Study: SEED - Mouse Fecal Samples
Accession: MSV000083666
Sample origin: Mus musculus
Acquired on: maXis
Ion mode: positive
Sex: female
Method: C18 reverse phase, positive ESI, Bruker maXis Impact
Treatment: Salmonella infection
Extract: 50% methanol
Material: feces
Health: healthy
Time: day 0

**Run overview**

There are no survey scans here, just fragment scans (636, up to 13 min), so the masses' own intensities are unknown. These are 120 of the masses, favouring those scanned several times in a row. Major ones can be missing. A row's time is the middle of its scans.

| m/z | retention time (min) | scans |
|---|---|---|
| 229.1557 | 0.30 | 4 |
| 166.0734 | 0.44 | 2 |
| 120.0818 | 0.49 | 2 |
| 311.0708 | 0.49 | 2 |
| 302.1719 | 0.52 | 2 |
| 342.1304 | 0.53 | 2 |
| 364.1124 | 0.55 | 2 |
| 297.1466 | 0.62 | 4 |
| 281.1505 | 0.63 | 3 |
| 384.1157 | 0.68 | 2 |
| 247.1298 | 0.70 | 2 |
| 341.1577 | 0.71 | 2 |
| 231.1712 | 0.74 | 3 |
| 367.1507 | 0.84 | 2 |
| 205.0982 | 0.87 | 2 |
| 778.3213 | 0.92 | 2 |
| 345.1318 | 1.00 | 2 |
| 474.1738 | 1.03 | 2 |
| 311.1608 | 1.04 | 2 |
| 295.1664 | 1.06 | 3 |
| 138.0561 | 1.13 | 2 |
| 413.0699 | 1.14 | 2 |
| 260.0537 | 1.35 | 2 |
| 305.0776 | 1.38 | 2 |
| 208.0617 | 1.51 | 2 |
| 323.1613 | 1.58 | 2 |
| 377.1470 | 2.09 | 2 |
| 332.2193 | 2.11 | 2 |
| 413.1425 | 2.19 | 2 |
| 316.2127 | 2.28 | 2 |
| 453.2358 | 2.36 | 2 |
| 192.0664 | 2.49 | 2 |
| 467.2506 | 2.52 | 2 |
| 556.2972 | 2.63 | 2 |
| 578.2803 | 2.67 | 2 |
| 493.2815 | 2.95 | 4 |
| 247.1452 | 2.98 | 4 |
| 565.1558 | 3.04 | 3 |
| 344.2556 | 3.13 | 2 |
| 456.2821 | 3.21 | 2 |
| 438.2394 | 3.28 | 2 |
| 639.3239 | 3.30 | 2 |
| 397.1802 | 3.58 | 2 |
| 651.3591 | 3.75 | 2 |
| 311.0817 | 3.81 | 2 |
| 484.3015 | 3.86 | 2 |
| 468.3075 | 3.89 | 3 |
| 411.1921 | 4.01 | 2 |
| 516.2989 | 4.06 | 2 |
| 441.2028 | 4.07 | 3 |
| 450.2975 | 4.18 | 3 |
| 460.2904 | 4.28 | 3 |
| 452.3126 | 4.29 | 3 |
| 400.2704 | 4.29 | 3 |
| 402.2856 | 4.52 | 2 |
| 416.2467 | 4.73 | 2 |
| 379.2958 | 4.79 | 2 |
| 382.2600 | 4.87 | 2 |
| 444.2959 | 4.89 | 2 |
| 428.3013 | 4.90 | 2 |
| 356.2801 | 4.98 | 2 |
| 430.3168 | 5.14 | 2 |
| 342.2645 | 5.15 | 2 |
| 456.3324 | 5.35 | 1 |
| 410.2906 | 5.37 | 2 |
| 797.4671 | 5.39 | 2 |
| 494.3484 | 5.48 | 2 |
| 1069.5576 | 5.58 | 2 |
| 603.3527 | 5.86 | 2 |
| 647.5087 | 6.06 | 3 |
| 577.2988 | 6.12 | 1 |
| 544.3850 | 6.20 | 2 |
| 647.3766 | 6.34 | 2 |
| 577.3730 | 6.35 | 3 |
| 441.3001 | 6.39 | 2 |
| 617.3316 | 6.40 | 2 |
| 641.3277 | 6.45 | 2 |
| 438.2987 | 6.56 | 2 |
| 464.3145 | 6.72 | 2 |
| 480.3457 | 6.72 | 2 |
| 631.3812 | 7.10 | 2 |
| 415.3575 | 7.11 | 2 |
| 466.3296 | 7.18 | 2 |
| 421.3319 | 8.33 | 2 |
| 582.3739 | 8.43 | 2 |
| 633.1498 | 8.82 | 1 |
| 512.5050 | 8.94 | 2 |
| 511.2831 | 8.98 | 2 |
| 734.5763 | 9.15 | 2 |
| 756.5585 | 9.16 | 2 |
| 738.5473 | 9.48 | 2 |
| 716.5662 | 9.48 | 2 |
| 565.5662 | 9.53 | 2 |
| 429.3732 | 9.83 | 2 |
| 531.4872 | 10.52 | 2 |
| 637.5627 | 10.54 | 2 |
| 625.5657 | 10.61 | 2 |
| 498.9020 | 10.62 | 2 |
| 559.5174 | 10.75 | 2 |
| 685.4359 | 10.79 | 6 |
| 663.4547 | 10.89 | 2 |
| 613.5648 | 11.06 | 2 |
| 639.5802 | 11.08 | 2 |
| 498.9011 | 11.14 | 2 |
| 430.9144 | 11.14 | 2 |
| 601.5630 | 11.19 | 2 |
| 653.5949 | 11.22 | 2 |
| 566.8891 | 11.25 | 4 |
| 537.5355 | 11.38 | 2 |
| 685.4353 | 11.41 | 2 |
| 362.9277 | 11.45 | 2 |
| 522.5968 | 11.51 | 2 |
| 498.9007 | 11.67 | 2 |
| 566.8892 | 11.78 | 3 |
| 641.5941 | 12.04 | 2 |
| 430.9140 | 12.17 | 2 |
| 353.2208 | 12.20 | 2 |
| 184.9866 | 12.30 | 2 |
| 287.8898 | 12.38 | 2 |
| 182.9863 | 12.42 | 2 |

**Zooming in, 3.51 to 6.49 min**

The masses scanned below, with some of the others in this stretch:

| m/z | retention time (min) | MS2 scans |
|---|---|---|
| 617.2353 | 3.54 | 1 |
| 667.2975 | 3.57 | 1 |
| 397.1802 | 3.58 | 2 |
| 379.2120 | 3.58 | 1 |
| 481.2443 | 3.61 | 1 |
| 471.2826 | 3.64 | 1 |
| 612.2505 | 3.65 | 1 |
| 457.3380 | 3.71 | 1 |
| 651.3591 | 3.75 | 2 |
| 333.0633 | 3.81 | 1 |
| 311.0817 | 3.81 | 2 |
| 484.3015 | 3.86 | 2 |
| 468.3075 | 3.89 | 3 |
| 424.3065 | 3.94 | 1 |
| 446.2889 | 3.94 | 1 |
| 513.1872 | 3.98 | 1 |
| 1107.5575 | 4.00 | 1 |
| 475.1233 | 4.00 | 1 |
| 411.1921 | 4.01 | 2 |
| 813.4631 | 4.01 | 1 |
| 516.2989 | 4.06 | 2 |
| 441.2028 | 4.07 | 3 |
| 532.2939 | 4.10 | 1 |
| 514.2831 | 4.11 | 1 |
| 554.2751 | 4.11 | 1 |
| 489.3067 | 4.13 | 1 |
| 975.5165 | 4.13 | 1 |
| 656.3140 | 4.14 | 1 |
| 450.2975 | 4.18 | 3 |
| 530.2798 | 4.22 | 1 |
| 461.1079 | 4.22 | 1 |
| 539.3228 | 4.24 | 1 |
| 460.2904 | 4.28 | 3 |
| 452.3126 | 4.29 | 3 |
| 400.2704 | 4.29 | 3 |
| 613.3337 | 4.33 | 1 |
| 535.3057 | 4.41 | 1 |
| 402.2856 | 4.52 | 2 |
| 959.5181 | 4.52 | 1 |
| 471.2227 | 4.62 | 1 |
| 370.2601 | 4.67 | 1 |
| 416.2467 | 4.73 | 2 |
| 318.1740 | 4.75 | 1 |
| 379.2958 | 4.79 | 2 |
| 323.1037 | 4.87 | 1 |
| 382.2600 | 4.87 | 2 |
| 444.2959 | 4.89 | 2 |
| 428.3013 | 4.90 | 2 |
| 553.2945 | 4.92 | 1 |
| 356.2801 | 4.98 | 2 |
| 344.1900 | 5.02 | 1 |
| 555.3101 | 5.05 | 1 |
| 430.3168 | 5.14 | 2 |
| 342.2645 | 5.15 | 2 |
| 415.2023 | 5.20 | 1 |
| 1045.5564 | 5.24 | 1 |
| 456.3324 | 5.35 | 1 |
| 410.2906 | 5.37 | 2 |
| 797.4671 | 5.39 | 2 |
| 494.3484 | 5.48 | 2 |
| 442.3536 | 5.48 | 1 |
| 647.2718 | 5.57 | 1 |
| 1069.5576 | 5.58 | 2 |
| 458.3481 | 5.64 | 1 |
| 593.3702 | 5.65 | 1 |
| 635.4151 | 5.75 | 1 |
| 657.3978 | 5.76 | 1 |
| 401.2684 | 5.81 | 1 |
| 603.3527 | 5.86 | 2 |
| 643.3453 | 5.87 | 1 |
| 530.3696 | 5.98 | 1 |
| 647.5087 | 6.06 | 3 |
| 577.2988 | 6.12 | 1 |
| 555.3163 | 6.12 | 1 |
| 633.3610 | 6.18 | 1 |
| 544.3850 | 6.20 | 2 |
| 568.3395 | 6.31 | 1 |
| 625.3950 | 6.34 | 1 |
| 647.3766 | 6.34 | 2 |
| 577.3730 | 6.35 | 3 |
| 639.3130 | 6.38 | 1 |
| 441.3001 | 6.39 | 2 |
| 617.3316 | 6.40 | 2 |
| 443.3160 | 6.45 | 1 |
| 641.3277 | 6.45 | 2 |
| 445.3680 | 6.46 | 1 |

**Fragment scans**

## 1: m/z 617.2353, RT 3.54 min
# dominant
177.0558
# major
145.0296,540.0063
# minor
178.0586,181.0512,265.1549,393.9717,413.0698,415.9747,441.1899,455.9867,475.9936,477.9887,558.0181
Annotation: Ion C30H37N2O12+, likely [M+H]+ of C30H36N2O12; structure open. Confidence 0.92.
Ranked candidates for C30H36N2O12 [M+H]+: COc1cc(C=CC(=O)NCCCCNC(=O)C=Cc2ccc(OC3OC(C(=O)O)C(O)C(O)C3O)c(OC)c2)ccc1O (in silico) (18%) | other (82%)
Peak formulas, by exact mass: 145.0296: C9H5O2+ | 177.0558: C10H9O3+ | 181.0512: C9H9O4+ | 265.1549: C14H21N2O3+ | 441.1899: C20H29N2O9+

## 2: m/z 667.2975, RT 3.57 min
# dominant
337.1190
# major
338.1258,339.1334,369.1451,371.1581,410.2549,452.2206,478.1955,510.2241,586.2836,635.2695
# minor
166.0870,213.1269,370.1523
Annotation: Ion C34H43N4O10+, likely [M+H]+ of C34H42N4O10; structure open. Confidence 0.92. Likely class: Tetrapyrroles and derivatives.
Ranked candidates for C34H42N4O10 [M+H]+: COC(=O)C1C(=O)c2c([nH]c(CC3NC(=O)C(C)=C3CCO)c2C)C1c1[nH]c(CC2NC(=O)C(C(O)CO)=C2C)c(C)c1CCC(=O)O (in silico) (16%) | other (84%)
Peak formulas, by exact mass: 166.0870: C9H12NO2+ | 338.1258: C16H20NO7+ | 370.1523: C17H24NO8+ | 371.1581: C15H23N4O7+ | 452.2206: C25H30N3O5+

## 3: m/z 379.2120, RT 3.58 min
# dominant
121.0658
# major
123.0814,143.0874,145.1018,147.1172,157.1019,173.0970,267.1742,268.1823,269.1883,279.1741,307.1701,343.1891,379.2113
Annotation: Ion C21H31O6+, likely [M+H]+ of C21H30O6; structure open. Confidence 0.97. Likely class: Steroids and steroid derivatives.
Ranked candidates for C21H30O6 [M+H]+: CC12CCC(=O)C=C1CCC1C2C(O)CC2(C)C1CCC2(O)C(=O)C(O)O (14%) | 18-hydroxycortisol, CC12CCC(=O)C=C1CCC1C2C(O)CC2(CO)C1CCC2(O)C(=O)CO (8%) | CC12CCC(=O)C=C1CC(O)C1C2C(O)CC2(C)C1CCC2(O)C(=O)CO (5%) | CC12CCC(=O)C=C1CCC1C2C(O)CC23COC(O)(CO)C2(O)CCC13 (5%) | CC12CCC(=O)C=C1CCC1C2C(O)CC2(C)C(O)(C(=O)CO)CCC12O (4%) | other (64%)
Peak formulas, by exact mass: 121.0658: C8H9O+ | 123.0814: C8H11O+ | 143.0874: C11H11+ | 145.1018: C11H13+ | 147.1172: C11H15+ | 157.1019: C12H13+ | 173.0970: C12H13O+ | 267.1742: C19H23O+ | 279.1741: C20H23O+ | 307.1701: C21H23O2+ | 379.2113: C21H31O6+ (precursor)

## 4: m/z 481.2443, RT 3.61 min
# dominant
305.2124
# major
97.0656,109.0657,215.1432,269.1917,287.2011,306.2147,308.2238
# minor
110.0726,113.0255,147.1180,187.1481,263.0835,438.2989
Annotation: Ion C25H37O9+, likely [M+H]+ of C25H36O9; structure open. Confidence 0.94.
Peak formulas, by exact mass: 97.0656: C6H9O+ | 109.0657: C7H9O+ | 147.1180: C11H15+ | 187.1481: C14H19+ | 215.1432: C15H19O+ | 269.1917: C19H25O+ | 287.2011: C19H27O2+ | 305.2124: C19H29O3+

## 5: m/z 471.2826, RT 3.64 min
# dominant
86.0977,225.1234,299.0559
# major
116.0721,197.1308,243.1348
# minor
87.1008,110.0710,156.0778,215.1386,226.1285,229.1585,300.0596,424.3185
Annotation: Ion C22H39N4O7+, likely [M+H]+ of C22H38N4O7; structure open. Confidence 0.95.
Peak formulas, by exact mass: 86.0977: C5H12N+ | 110.0710: C5H8N3+ | 116.0721: C5H10NO2+ | 156.0778: C6H10N3O2+ | 197.1308: C10H17N2O2+ | 225.1234: C11H17N2O3+ | 243.1348: C11H19N2O4+

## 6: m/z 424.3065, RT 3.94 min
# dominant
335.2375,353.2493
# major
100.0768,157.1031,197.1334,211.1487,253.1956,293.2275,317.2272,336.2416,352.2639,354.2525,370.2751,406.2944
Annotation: The ion is C24H42NO5+. Confidence 0.99. Likely class: Steroids and steroid derivatives.
Ranked candidates: 7-Ketodeoxycholic acid, CC(CCC(=O)O)C1CCC2C3C(=O)CC4CC(O)CCC4(C)C3CC(O)C12C as [M+NH4]+ (7%) | CC(CCC(N)=O)C1CCC2C3C(O)C(O)C4CC(O)CCC4(C)C3CC(O)C12C as [M+H]+ (in silico) (6%) | CC(CCC(=O)O)C1CCC2C3C(CC(O)C12C)C1(C)CCC(O)CC1CC3(N)O as [M+H]+ (4%) | other (83%)
Peak formulas, by exact mass: 100.0768: C5H10NO+ | 157.1031: C12H13+ | 197.1334: C15H17+ | 211.1487: C16H19+ | 293.2275: C22H29+ | 335.2375: C24H31O+ | 352.2639: C24H34NO+ | 353.2493: C24H33O2+ | 370.2751: C24H36NO2+ (3 H2O lost)

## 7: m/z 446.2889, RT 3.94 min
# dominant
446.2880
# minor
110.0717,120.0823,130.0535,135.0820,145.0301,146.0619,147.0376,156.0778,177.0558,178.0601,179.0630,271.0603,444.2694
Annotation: The ion is C24H41NNaO5+. Confidence 0.97. Likely class: Steroids and steroid derivatives. Another ion of the same compound would help confirm this.
Peak formulas, by exact mass: 120.0823: C8H10N+ | 135.0820: C9H11O+ | 145.0301: C9H5O2+ | 146.0619: C9H8NO+ | 177.0558: C10H9O3+ | 446.2880: C24H41NNaO5+ (precursor)

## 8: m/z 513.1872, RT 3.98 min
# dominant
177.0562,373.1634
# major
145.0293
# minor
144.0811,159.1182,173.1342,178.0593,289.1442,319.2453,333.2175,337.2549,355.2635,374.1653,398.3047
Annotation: Small ions: 173.1342 C13H17+, 159.1182 C12H15+.

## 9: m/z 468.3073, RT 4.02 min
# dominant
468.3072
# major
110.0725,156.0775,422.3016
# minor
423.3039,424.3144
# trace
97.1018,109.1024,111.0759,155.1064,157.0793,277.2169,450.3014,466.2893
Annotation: Ion C24H42N3O6+, likely [M+H]+ of C24H41N3O6; structure open. Confidence 0.93.
Peak formulas, by exact mass: 109.1024: C8H13+ | 110.0725: C5H8N3+ | 156.0775: C6H10N3O2+ | 277.2169: C18H29O2+ | 422.3016: C23H40N3O4+ (CH2O2 lost) | 450.3014: C24H40N3O5+ (H2O lost) | 468.3072: C24H42N3O6+ (precursor)

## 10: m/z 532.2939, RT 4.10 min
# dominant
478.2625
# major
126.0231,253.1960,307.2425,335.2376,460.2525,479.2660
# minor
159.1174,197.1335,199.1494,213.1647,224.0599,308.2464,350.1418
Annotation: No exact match. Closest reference: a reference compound, CC(CCC(O)C(C)C(=O)NCCS(=O)(=O)O)C1CCC2C3C(O)CC4CC(O)CCC4(C)C3CC(O)C12C ([M+H]+ 574.3408), shifted by -42.0470 (-C3H6). So [M+H]+ of C26H45NO8S. The scaffold is a hypothesis.
Peak formulas, by exact mass: 126.0231: C2H8NO3S+ | 159.1174: C12H15+ | 197.1335: C15H17+ | 199.1494: C15H19+ | 213.1647: C16H21+ | 253.1960: C19H25+ | 307.2425: C23H31+ | 335.2376: C24H31O+ | 460.2525: C26H38NO4S+

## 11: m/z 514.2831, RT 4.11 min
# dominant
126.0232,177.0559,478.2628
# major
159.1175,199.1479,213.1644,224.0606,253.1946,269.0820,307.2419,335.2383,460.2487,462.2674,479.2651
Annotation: Elutes with scan 10, and the two masses fit one molecule, C26H45NO8S, as [M+H]+ there and [M+H-H2O]+ here. That would make the ion C26H44NO7S+.
Peak formulas, by exact mass: 126.0232: C2H8NO3S+ | 159.1175: C12H15+ | 177.0559: C10H9O3+ | 199.1479: C15H19+ | 213.1644: C16H21+ | 224.0606: C7H14NO5S+ | 269.0820: C16H13O4+ | 307.2419: C23H31+ | 335.2383: C24H31O+ | 478.2628: C26H40NO5S+ (2 H2O lost)

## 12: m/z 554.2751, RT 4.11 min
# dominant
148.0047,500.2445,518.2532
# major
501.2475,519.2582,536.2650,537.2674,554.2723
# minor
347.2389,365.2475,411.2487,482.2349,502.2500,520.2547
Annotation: Appears at about the same time as scan 10, and the two masses fit one molecule, C26H45NO8S, as [M+H]+ there and [M+Na]+ here. [M+Na]+ of C26H45NO8S; a weak lead is CC(CC(O)C(=O)NCCS(=O)(=O)O)C1CCC2C3C(O)CC4CC(O)CCC4(C)C3CC(O)C12C or something close to it. Confidence 0.50. Likely class: Steroids and steroid derivatives.
Ranked candidates for C26H45NO8S [M+Na]+: CC(CC(O)C(=O)NCCS(=O)(=O)O)C1CCC2C3C(O)CC4CC(O)CCC4(C)C3CC(O)C12C (39%) | CC(CC(O)C(=O)NCCS(=O)(=O)O)C1CC(O)C2C3C(O)CC4CC(O)CCC4(C)C3CCC12C (5%) | other (56%)
Peak formulas, by exact mass: 536.2650: C26H43NNaO7S+ (H2O lost)

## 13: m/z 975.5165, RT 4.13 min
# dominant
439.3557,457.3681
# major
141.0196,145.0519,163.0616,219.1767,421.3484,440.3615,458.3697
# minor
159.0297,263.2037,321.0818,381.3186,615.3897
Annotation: Ion C48H79O20+, likely [M+H]+ of C48H78O20; structure open. Confidence 0.94.
Peak formulas, by exact mass: 141.0196: C6H5O4+ | 159.0297: C6H7O5+ | 163.0616: C6H11O5+ | 219.1767: C15H23O+ | 263.2037: C17H27O2+ | 321.0818: C12H17O10+ | 381.3186: C27H41O+ | 421.3484: C30H45O+ | 457.3681: C30H49O3+ | 615.3897: C36H55O8+

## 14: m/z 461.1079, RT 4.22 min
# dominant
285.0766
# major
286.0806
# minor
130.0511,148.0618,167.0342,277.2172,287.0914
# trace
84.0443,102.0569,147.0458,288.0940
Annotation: Ion C22H21O11+, likely [M+H]+ of C22H20O11; structure open. Confidence 0.73.
Peak formulas, by exact mass: 167.0342: C8H7O4+ | 285.0766: C16H13O5+ | 287.0914: C16H15O5+

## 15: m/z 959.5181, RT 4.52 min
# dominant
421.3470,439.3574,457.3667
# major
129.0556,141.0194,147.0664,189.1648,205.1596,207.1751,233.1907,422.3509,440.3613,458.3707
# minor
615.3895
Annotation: [M+H]+ of C48H78O19; a weak lead is CC1OC(OC2C(OC3C(OC4CCC5(C)C(CCC6(C)C5CC=C5C7CC(C)(CO)CC(O)C7(C)CCC56C)C4(C)CO)OC(C(=O)O)C(O)C3O)OC(CO)C(O)C2O)C(O)C(O)C1O or something close to it. Confidence 0.53.
Ranked candidates for C48H78O19 [M+H]+: CC1OC(OC2C(OC3C(OC4CCC5(C)C(CCC6(C)C5CC=C5C7CC(C)(CO)CC(O)C7(C)CCC56C)C4(C)CO)OC(C(=O)O)C(O)C3O)OC(CO)C(O)C2O)C(O)C(O)C1O (26%) | soyasaponin A3, CC1OC(OC2C(OC3C(OC4CCC5(C)C(CCC6(C)C5CC=C5C7CC(C)(C)C(O)C(O)C7(C)CCC56C)C4(C)CO)OC(C(=O)O)C(O)C3O)OC(CO)C(O)C2O)C(O)C(O)C1O (11%) | CC1OC(OC2C(OC3C(OC4CCC5(C)C(CCC6(C)C5CC=C5C7CC(C)(CO)C(C)C(O)C7(C)CCC56C)C4CO)OC(C(=O)O)C(O)C3O)OC(CO)C(O)C2O)C(O)C(O)C1O (5%) | other (58%)
Peak formulas, by exact mass: 129.0556: C6H9O3+ | 141.0194: C6H5O4+ | 147.0664: C6H11O4+ | 189.1648: C14H21+ | 205.1596: C14H21O+ | 207.1751: C14H23O+ | 233.1907: C16H25O+ | 421.3470: C30H45O+ | 439.3574: C30H47O2+ | 615.3895: C36H55O8+

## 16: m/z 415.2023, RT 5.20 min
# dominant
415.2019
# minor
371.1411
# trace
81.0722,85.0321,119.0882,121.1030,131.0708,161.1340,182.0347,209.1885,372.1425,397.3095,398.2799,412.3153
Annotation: Small ions: 161.1340 C12H17+, 121.1030 C9H13+.

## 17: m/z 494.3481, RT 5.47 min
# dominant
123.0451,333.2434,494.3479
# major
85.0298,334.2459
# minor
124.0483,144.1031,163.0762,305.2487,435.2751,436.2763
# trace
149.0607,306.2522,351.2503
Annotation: Lipid: CAR 21:4;O2 (C28H47NO6, [M+H]+). Only the carbons, unsaturation and extra oxygens of the chain are known.
Peak formulas, by exact mass: 85.0298: C4H5O2+ | 123.0451: C7H7O2+ | 144.1031: C7H14NO2+ | 149.0607: C9H9O2+ | 163.0762: C10H11O2+ | 305.2487: C20H33O2+ | 333.2434: C21H33O3+ | 435.2751: C25H39O6+ (C3H9N lost) | 494.3479: C28H48NO6+ (precursor)

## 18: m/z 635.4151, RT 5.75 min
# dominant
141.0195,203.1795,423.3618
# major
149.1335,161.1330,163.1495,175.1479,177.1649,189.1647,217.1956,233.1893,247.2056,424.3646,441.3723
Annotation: Ion C36H59O9+, likely [M+H]+ of C36H58O9; structure open. Confidence 0.72.
Peak formulas, by exact mass: 141.0195: C6H5O4+ | 149.1335: C11H17+ | 161.1330: C12H17+ | 163.1495: C12H19+ | 175.1479: C13H19+ | 177.1649: C13H21+ | 189.1647: C14H21+ | 203.1795: C15H23+ | 217.1956: C16H25+ | 247.2056: C17H27O+ | 423.3618: C30H47O+ | 441.3723: C30H49O2+

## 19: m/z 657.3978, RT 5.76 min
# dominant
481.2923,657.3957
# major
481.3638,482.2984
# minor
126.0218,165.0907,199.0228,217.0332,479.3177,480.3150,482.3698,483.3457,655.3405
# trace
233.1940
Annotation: Elutes with scan 18, and the two masses fit one molecule, C36H58O9, as [M+H]+ there and [M+Na]+ here. The ion is then C36H58NaO9+.

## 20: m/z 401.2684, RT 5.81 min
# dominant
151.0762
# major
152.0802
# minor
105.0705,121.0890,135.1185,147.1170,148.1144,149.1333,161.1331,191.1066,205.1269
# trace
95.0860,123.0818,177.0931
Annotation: Ion formula probably C25H37O4+. Confidence 0.62.
Ranked candidates for C25H36O4 [M+H]+: 11'-carboxy-gamma-tocotrienol, CC(=CCCC1(C)CCc2cc(O)c(C)c(C)c2O1)CCC=C(C)CCC(=O)O (32%) | other (68%)
Peak formulas, by exact mass: 105.0705: C8H9+ | 135.1185: C10H15+ | 147.1170: C11H15+ | 149.1333: C11H17+ | 151.0762: C9H11O2+ | 161.1331: C12H17+ | 191.1066: C12H15O2+

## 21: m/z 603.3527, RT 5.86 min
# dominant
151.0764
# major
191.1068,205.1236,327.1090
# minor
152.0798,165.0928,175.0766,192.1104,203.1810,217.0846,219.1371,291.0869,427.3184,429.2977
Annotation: Ion formula probably C34H51O9+. Confidence 0.87.
Peak formulas, by exact mass: 151.0764: C9H11O2+ | 165.0928: C10H13O2+ | 175.0766: C11H11O2+ | 191.1068: C12H15O2+ | 203.1810: C15H23+ | 205.1236: C13H17O2+ | 291.0869: C15H15O6+ | 327.1090: C15H19O8+

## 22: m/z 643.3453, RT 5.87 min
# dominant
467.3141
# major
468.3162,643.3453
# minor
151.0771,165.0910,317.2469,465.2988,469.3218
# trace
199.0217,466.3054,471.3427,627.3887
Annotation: Ion formula probably C34H52NaO10+. A better scan would help confirm this. Confidence 0.71.
Peak formulas, by exact mass: 151.0771: C9H11O2+ | 165.0910: C10H13O2+ | 317.2469: C19H34NaO2+ | 465.2988: C28H42NaO4+ | 467.3141: C28H44NaO4+ | 643.3453: C34H52NaO10+ (precursor)

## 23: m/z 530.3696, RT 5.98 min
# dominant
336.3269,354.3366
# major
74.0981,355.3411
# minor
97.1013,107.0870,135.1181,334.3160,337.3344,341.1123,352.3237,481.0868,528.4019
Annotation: Ion formula probably C28H52NO8+. Confidence 0.74.
Peak formulas, by exact mass: 74.0981: C4H12N+ | 97.1013: C7H13+ | 107.0870: C8H11+ | 135.1181: C10H15+ | 336.3269: C22H42NO+ | 352.3237: C22H42NO2+ | 354.3366: C22H44NO2+

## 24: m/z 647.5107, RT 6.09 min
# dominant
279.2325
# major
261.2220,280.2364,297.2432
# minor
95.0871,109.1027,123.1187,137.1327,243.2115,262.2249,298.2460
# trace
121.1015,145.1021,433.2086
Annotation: Ion formula probably C36H71O9+. Confidence 0.57.
Peak formulas, by exact mass: 95.0871: C7H11+ | 109.1027: C8H13+ | 123.1187: C9H15+ | 137.1327: C10H17+ | 243.2115: C18H27+ | 261.2220: C18H29O+ | 279.2325: C18H31O2+ | 297.2432: C18H33O3+

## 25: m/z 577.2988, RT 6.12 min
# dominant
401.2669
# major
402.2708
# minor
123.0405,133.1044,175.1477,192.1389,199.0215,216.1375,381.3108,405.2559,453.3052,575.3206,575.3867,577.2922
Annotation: Ion C29H46NaO10+, likely [M+Na]+ of C29H46O10; structure open. Another ion of the same compound would help confirm this. Confidence 0.90.
Peak formulas, by exact mass: 199.0215: C6H8NaO6+ | 401.2669: C23H38NaO4+

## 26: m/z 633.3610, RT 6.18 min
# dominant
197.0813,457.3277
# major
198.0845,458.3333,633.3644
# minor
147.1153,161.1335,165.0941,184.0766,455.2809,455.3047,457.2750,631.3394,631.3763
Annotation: Ion C33H54NaO10+, likely [M+Na]+ of C33H54O10; structure open. A better scan would help confirm this. Confidence 0.75.
Peak formulas, by exact mass: 161.1335: C12H17+ | 455.2809: C26H40NaO5+ | 455.3047: C25H43O7+ | 633.3644: C33H54NaO10+ (precursor)

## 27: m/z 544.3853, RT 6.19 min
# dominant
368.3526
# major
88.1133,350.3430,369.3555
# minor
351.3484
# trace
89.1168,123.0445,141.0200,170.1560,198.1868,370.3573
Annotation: Mass differences fit C6H8O6 to 368.3526. Small ions: 88.1133 C5H14N+.

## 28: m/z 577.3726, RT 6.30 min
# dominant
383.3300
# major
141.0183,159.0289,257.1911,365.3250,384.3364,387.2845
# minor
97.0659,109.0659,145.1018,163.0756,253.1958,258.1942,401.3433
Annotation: Ion C33H53O8+, likely [M+H]+ of C33H52O8; structure open. Confidence 0.84. Likely class: Steroids and steroid derivatives.
Peak formulas, by exact mass: 97.0659: C6H9O+ | 109.0659: C7H9O+ | 141.0183: C6H5O4+ | 145.1018: C11H13+ | 159.0289: C6H7O5+ | 163.0756: C10H11O2+ | 253.1958: C19H25+ | 257.1911: C18H25O+ | 365.3250: C27H41+ | 401.3433: C27H45O2+

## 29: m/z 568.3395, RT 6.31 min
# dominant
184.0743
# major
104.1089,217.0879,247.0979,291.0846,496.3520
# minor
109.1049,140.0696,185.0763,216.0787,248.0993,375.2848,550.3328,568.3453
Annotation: Fragments are those of a lysophosphatidylcholine. Mass fits LPC 22:6, C30H50NO7P, as [M+H]+. The chain is known only by its carbons and double bonds.
Peak formulas, by exact mass: 104.1089: C5H14NO+ | 184.0743: C5H15NO4P+ | 216.0787: C9H15NO3P+ | 217.0879: C13H13O3+ | 247.0979: C14H15O4+ | 550.3328: C30H49NO6P+ (H2O lost) | 568.3453: C30H51NO7P+ (precursor)

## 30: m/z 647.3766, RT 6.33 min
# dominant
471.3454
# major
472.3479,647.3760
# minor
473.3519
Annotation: Ion C34H56NaO10+, likely [M+Na]+ of C34H56O10; structure open. Confidence 0.87.
Peak formulas, by exact mass: 471.3454: C28H48NaO4+ | 647.3760: C34H56NaO10+ (precursor)

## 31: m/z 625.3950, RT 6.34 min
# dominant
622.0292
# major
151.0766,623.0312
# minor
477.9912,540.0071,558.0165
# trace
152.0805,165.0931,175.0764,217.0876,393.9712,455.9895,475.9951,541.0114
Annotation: Appears at about the same time as scan 30, and the two masses fit one molecule, C34H56O10, as [M+Na]+ there and [M+H]+ here. The ion is then C34H57O10+.

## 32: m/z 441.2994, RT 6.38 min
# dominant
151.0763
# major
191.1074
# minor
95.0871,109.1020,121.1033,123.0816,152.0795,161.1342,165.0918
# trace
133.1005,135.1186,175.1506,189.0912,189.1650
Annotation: [M+H]+ of C28H40O4; a weak lead is 13'-carboxy-gamma-tocotrienol, CC(=CCCC(C)=CCCC1(C)CCc2cc(O)c(C)c(C)c2O1)CCC=C(C)C(=O)O or something close to it. Confidence 0.52. Likely class: Prenol lipids.
Ranked candidates for C28H40O4 [M+H]+: 13'-carboxy-gamma-tocotrienol, CC(=CCCC(C)=CCCC1(C)CCc2cc(O)c(C)c(C)c2O1)CCC=C(C)C(=O)O (41%) | CC(=CCCC(C)=CCCC1(C)CCc2c(C)c(O)cc(C)c2O1)CCC=C(C)C(=O)O (5%) | other (54%)
Peak formulas, by exact mass: 95.0871: C7H11+ | 109.1020: C8H13+ | 123.0816: C8H11O+ | 151.0763: C9H11O2+ | 161.1342: C12H17+ | 165.0918: C10H13O2+ | 191.1074: C12H15O2+

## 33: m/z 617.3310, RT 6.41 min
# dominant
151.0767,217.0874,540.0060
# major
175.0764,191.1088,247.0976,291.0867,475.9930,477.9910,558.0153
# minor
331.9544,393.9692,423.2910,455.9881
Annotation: Ion formula probably C34H49O10+. A better scan would help confirm this. Confidence 0.73.
Peak formulas, by exact mass: 151.0767: C9H11O2+ | 175.0764: C11H11O2+ | 191.1088: C12H15O2+ | 217.0874: C13H13O3+ | 247.0976: C14H15O4+ | 291.0867: C15H15O6+ | 423.2910: C28H39O3+

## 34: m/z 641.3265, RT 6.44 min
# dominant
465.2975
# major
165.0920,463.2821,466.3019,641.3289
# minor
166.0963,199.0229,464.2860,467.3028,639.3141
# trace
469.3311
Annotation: Ion formula probably C34H50NaO10+. Confidence 0.88.
Peak formulas, by exact mass: 165.0920: C10H13O2+ | 199.0229: C6H8NaO6+ | 463.2821: C28H40NaO4+ | 465.2975: C28H42NaO4+ | 641.3289: C34H50NaO10+ (precursor)

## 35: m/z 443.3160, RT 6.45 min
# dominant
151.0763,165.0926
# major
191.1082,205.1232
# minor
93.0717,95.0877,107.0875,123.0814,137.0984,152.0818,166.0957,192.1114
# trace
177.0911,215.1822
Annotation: [M+H]+ of C28H42O4; a weak lead is CC(=CCCC1(C)CCc2c(C)c(O)cc(C)c2O1)CCC=C(C)CCCC(C)C(=O)O or something close to it. Confidence 0.51. Likely class: Prenol lipids.
Ranked candidates for C28H42O4 [M+H]+: CC(=CCCC1(C)CCc2c(C)c(O)cc(C)c2O1)CCC=C(C)CCCC(C)C(=O)O (8%) | COc1cc(C)c2c(c1)CCC(C)(CCC=C(C)CCC=C(C)CCCC(C)C(=O)O)O2 (8%) | CC(=CCCC1(C)CCc2cc(O)c(C)c(C)c2O1)CCC=C(C)CCCC(C)C(=O)O (in silico) (7%) | COC(=O)C(C)CCCC(C)=CCCC(C)=CCCC1(C)CCc2cc(O)cc(C)c2O1 (4%) | other (73%)
Peak formulas, by exact mass: 93.0717: C7H9+ | 107.0875: C8H11+ | 123.0814: C8H11O+ | 151.0763: C9H11O2+ | 165.0926: C10H13O2+ | 191.1082: C12H15O2+ | 205.1232: C13H17O2+

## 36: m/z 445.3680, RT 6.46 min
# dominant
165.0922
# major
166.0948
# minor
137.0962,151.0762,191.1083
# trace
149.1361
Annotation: Ion C29H49O3+, likely [M+H]+ of C29H48O3; structure open. Confidence 0.88. Likely class: Prenol lipids.
Ranked candidates for C29H48O3 [M+H]+: Cc1c(C)c2c(c(C)c1O)CCC(C)(CCCC(C)CCCC(C)CCCC(C)C=O)O2 (in silico) (9%) | Cc1c(C)c2c(c(C)c1O)CCC(C)(CCCC(C)CCCC(C)CCCC1(C)CO1)O2 (in silico) (4%) | Cc1c(C)c2c(c(C)c1O)CC(=O)C(C)(CCCC(C)CCCC(C)CCCC(C)C)O2 (3%) | other (84%)
Peak formulas, by exact mass: 137.0962: C9H13O+ | 151.0762: C9H11O2+ | 165.0922: C10H13O2+ | 191.1083: C12H15O2+

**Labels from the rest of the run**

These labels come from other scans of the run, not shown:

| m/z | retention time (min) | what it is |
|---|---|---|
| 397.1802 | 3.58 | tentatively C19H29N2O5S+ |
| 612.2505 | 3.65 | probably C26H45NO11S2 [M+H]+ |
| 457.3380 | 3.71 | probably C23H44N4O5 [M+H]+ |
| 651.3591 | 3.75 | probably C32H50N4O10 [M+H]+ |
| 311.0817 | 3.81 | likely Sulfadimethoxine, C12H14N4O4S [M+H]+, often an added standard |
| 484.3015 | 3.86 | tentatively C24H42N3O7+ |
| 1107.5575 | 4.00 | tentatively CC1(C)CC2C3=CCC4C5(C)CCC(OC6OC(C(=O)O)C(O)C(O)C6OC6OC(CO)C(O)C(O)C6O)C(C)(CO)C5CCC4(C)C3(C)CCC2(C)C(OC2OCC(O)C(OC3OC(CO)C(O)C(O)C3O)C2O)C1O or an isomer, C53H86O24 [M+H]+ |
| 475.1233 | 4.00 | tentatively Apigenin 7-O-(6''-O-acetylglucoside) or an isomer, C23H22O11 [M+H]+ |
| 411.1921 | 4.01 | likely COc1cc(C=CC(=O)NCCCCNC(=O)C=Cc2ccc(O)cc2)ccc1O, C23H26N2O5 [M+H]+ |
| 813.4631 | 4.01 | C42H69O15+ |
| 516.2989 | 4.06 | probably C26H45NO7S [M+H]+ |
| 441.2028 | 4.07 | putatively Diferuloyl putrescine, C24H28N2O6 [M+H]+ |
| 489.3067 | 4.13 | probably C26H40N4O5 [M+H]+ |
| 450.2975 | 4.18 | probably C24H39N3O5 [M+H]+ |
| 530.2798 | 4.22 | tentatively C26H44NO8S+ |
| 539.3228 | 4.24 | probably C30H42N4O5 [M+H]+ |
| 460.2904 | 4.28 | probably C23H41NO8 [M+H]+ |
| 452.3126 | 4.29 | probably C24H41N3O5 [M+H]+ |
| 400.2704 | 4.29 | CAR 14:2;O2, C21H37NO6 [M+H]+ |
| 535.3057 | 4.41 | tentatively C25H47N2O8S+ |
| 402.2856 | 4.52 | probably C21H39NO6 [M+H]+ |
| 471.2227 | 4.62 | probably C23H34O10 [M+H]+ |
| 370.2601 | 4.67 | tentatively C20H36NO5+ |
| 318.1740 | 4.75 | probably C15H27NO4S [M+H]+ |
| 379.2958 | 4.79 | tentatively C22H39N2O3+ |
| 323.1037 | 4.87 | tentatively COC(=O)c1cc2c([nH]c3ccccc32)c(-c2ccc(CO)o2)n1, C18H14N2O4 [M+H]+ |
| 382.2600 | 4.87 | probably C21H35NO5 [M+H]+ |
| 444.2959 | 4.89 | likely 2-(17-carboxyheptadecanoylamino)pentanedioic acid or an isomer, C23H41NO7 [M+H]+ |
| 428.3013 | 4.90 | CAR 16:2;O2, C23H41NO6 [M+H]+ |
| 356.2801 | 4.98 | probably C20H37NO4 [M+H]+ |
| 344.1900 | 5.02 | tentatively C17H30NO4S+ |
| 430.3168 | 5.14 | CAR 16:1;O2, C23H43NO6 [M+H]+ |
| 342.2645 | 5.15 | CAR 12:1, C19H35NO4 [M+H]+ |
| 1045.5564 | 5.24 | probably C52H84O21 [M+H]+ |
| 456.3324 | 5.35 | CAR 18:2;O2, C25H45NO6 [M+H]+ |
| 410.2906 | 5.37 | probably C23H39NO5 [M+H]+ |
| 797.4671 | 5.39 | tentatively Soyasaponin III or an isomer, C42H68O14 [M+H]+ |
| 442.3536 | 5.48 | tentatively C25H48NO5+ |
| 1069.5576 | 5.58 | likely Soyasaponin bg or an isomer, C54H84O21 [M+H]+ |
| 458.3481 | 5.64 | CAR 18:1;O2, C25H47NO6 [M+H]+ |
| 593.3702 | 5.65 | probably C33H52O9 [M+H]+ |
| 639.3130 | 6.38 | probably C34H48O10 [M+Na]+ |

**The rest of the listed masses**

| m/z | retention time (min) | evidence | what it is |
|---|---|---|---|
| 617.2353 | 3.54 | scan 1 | probably C30H36N2O12 [M+H]+ |
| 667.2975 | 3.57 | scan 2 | probably C34H42N4O10 [M+H]+ |
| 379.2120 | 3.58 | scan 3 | probably C21H30O6 [M+H]+ |
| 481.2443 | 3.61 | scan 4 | probably C25H36O9 [M+H]+ |
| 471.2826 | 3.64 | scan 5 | probably C22H38N4O7 [M+H]+ |
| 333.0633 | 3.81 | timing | probably [M+Na]+ of the molecule that gives 311.0817 (likely Sulfadimethoxine), often an added standard |
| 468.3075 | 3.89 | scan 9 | probably C24H41N3O6 [M+H]+ |
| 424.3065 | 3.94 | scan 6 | C24H42NO5+ |
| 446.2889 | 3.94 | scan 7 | probably C24H41NNaO5+ |
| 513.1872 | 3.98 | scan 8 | not assigned |
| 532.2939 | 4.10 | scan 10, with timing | probably [M+H]+ of the molecule that gives 554.2751 (C26H45NO8S) |
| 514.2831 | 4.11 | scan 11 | C26H44NO7S+ |
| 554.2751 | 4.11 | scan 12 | tentatively CC(CC(O)C(=O)NCCS(=O)(=O)O)C1CCC2C3C(O)CC4CC(O)CCC4(C)C3CC(O)C12C or an isomer, C26H45NO8S [M+Na]+ |
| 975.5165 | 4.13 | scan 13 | probably C48H78O20 [M+H]+ |
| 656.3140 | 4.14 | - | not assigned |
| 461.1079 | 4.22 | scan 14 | probably C22H20O11 [M+H]+ |
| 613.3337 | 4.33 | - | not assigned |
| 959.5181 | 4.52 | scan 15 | tentatively CC1OC(OC2C(OC3C(OC4CCC5(C)C(CCC6(C)C5CC=C5C7CC(C)(CO)CC(O)C7(C)CCC56C)C4(C)CO)OC(C(=O)O)C(O)C3O)OC(CO)C(O)C2O)C(O)C(O)C1O or an isomer, C48H78O19 [M+H]+ |
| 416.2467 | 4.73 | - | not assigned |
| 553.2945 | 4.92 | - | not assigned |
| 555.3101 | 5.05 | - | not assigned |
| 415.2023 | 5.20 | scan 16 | not assigned |
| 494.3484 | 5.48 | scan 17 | CAR 21:4;O2, C28H47NO6 [M+H]+ |
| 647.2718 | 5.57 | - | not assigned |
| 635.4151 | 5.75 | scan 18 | probably C36H58O9 [M+H]+ |
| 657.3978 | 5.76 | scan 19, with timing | probably [M+Na]+ of the molecule that gives 635.4151 (C36H58O9) |
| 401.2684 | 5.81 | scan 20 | tentatively C25H37O4+ |
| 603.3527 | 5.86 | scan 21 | tentatively C34H51O9+ |
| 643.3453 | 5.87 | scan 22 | tentatively C34H52NaO10+ |
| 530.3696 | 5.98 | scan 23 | tentatively C28H52NO8+ |
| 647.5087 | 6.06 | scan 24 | tentatively C36H71O9+ |
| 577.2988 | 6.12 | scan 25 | probably C29H46O10 [M+Na]+ |
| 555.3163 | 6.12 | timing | probably [M+H]+ of the molecule that gives 577.2988 (C29H46O10) |
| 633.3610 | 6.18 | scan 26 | probably C33H54O10 [M+Na]+ |
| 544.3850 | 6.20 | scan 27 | not assigned |
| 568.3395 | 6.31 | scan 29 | LPC 22:6, C30H50NO7P [M+H]+ |
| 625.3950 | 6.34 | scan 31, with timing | probably [M+H]+ of the molecule that gives 647.3766 (C34H56O10) |
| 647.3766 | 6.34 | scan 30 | probably C34H56O10 [M+Na]+ |
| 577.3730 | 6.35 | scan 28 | probably C33H52O8 [M+H]+ |
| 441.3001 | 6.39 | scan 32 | tentatively 13'-carboxy-gamma-tocotrienol or an isomer, C28H40O4 [M+H]+ |
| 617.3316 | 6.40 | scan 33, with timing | probably [M+H]+ of the molecule that gives 639.3130 (C34H48O10) |
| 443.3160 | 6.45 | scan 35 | tentatively CC(=CCCC1(C)CCc2c(C)c(O)cc(C)c2O1)CCC=C(C)CCCC(C)C(=O)O or an isomer, C28H42O4 [M+H]+ |
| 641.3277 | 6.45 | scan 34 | tentatively C34H50NaO10+ |
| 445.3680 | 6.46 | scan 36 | probably C29H48O3 [M+H]+ |

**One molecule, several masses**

- At 3.81 min, 2 masses probably come from one molecule, likely Sulfadimethoxine (C12H14N4O4S), often an added standard: 311.0817 [M+H]+ and 333.0633 [M+Na]+.
- At 4.11 min, 2 masses probably come from one molecule, tentatively CC(CC(O)C(=O)NCCS(=O)(=O)O)C1CCC2C3C(O)CC4CC(O)CCC4(C)C3CC(O)C12C or an isomer (C26H45NO8S): 554.2751 [M+Na]+ and 532.2939 [M+H]+.
- At 5.75 min, 2 masses probably come from one molecule, C36H58O9: 635.4151 [M+H]+ and 657.3978 [M+Na]+.
- At 6.12 min, 2 masses probably come from one molecule, C29H46O10: 577.2988 [M+Na]+ and 555.3163 [M+H]+.
- At 6.34 min, 2 masses probably come from one molecule, C34H56O10: 647.3766 [M+Na]+ and 625.3950 [M+H]+.
- At 6.38 min, 2 masses probably come from one molecule, C34H48O10: 639.3130 [M+Na]+ and 617.3316 [M+H]+.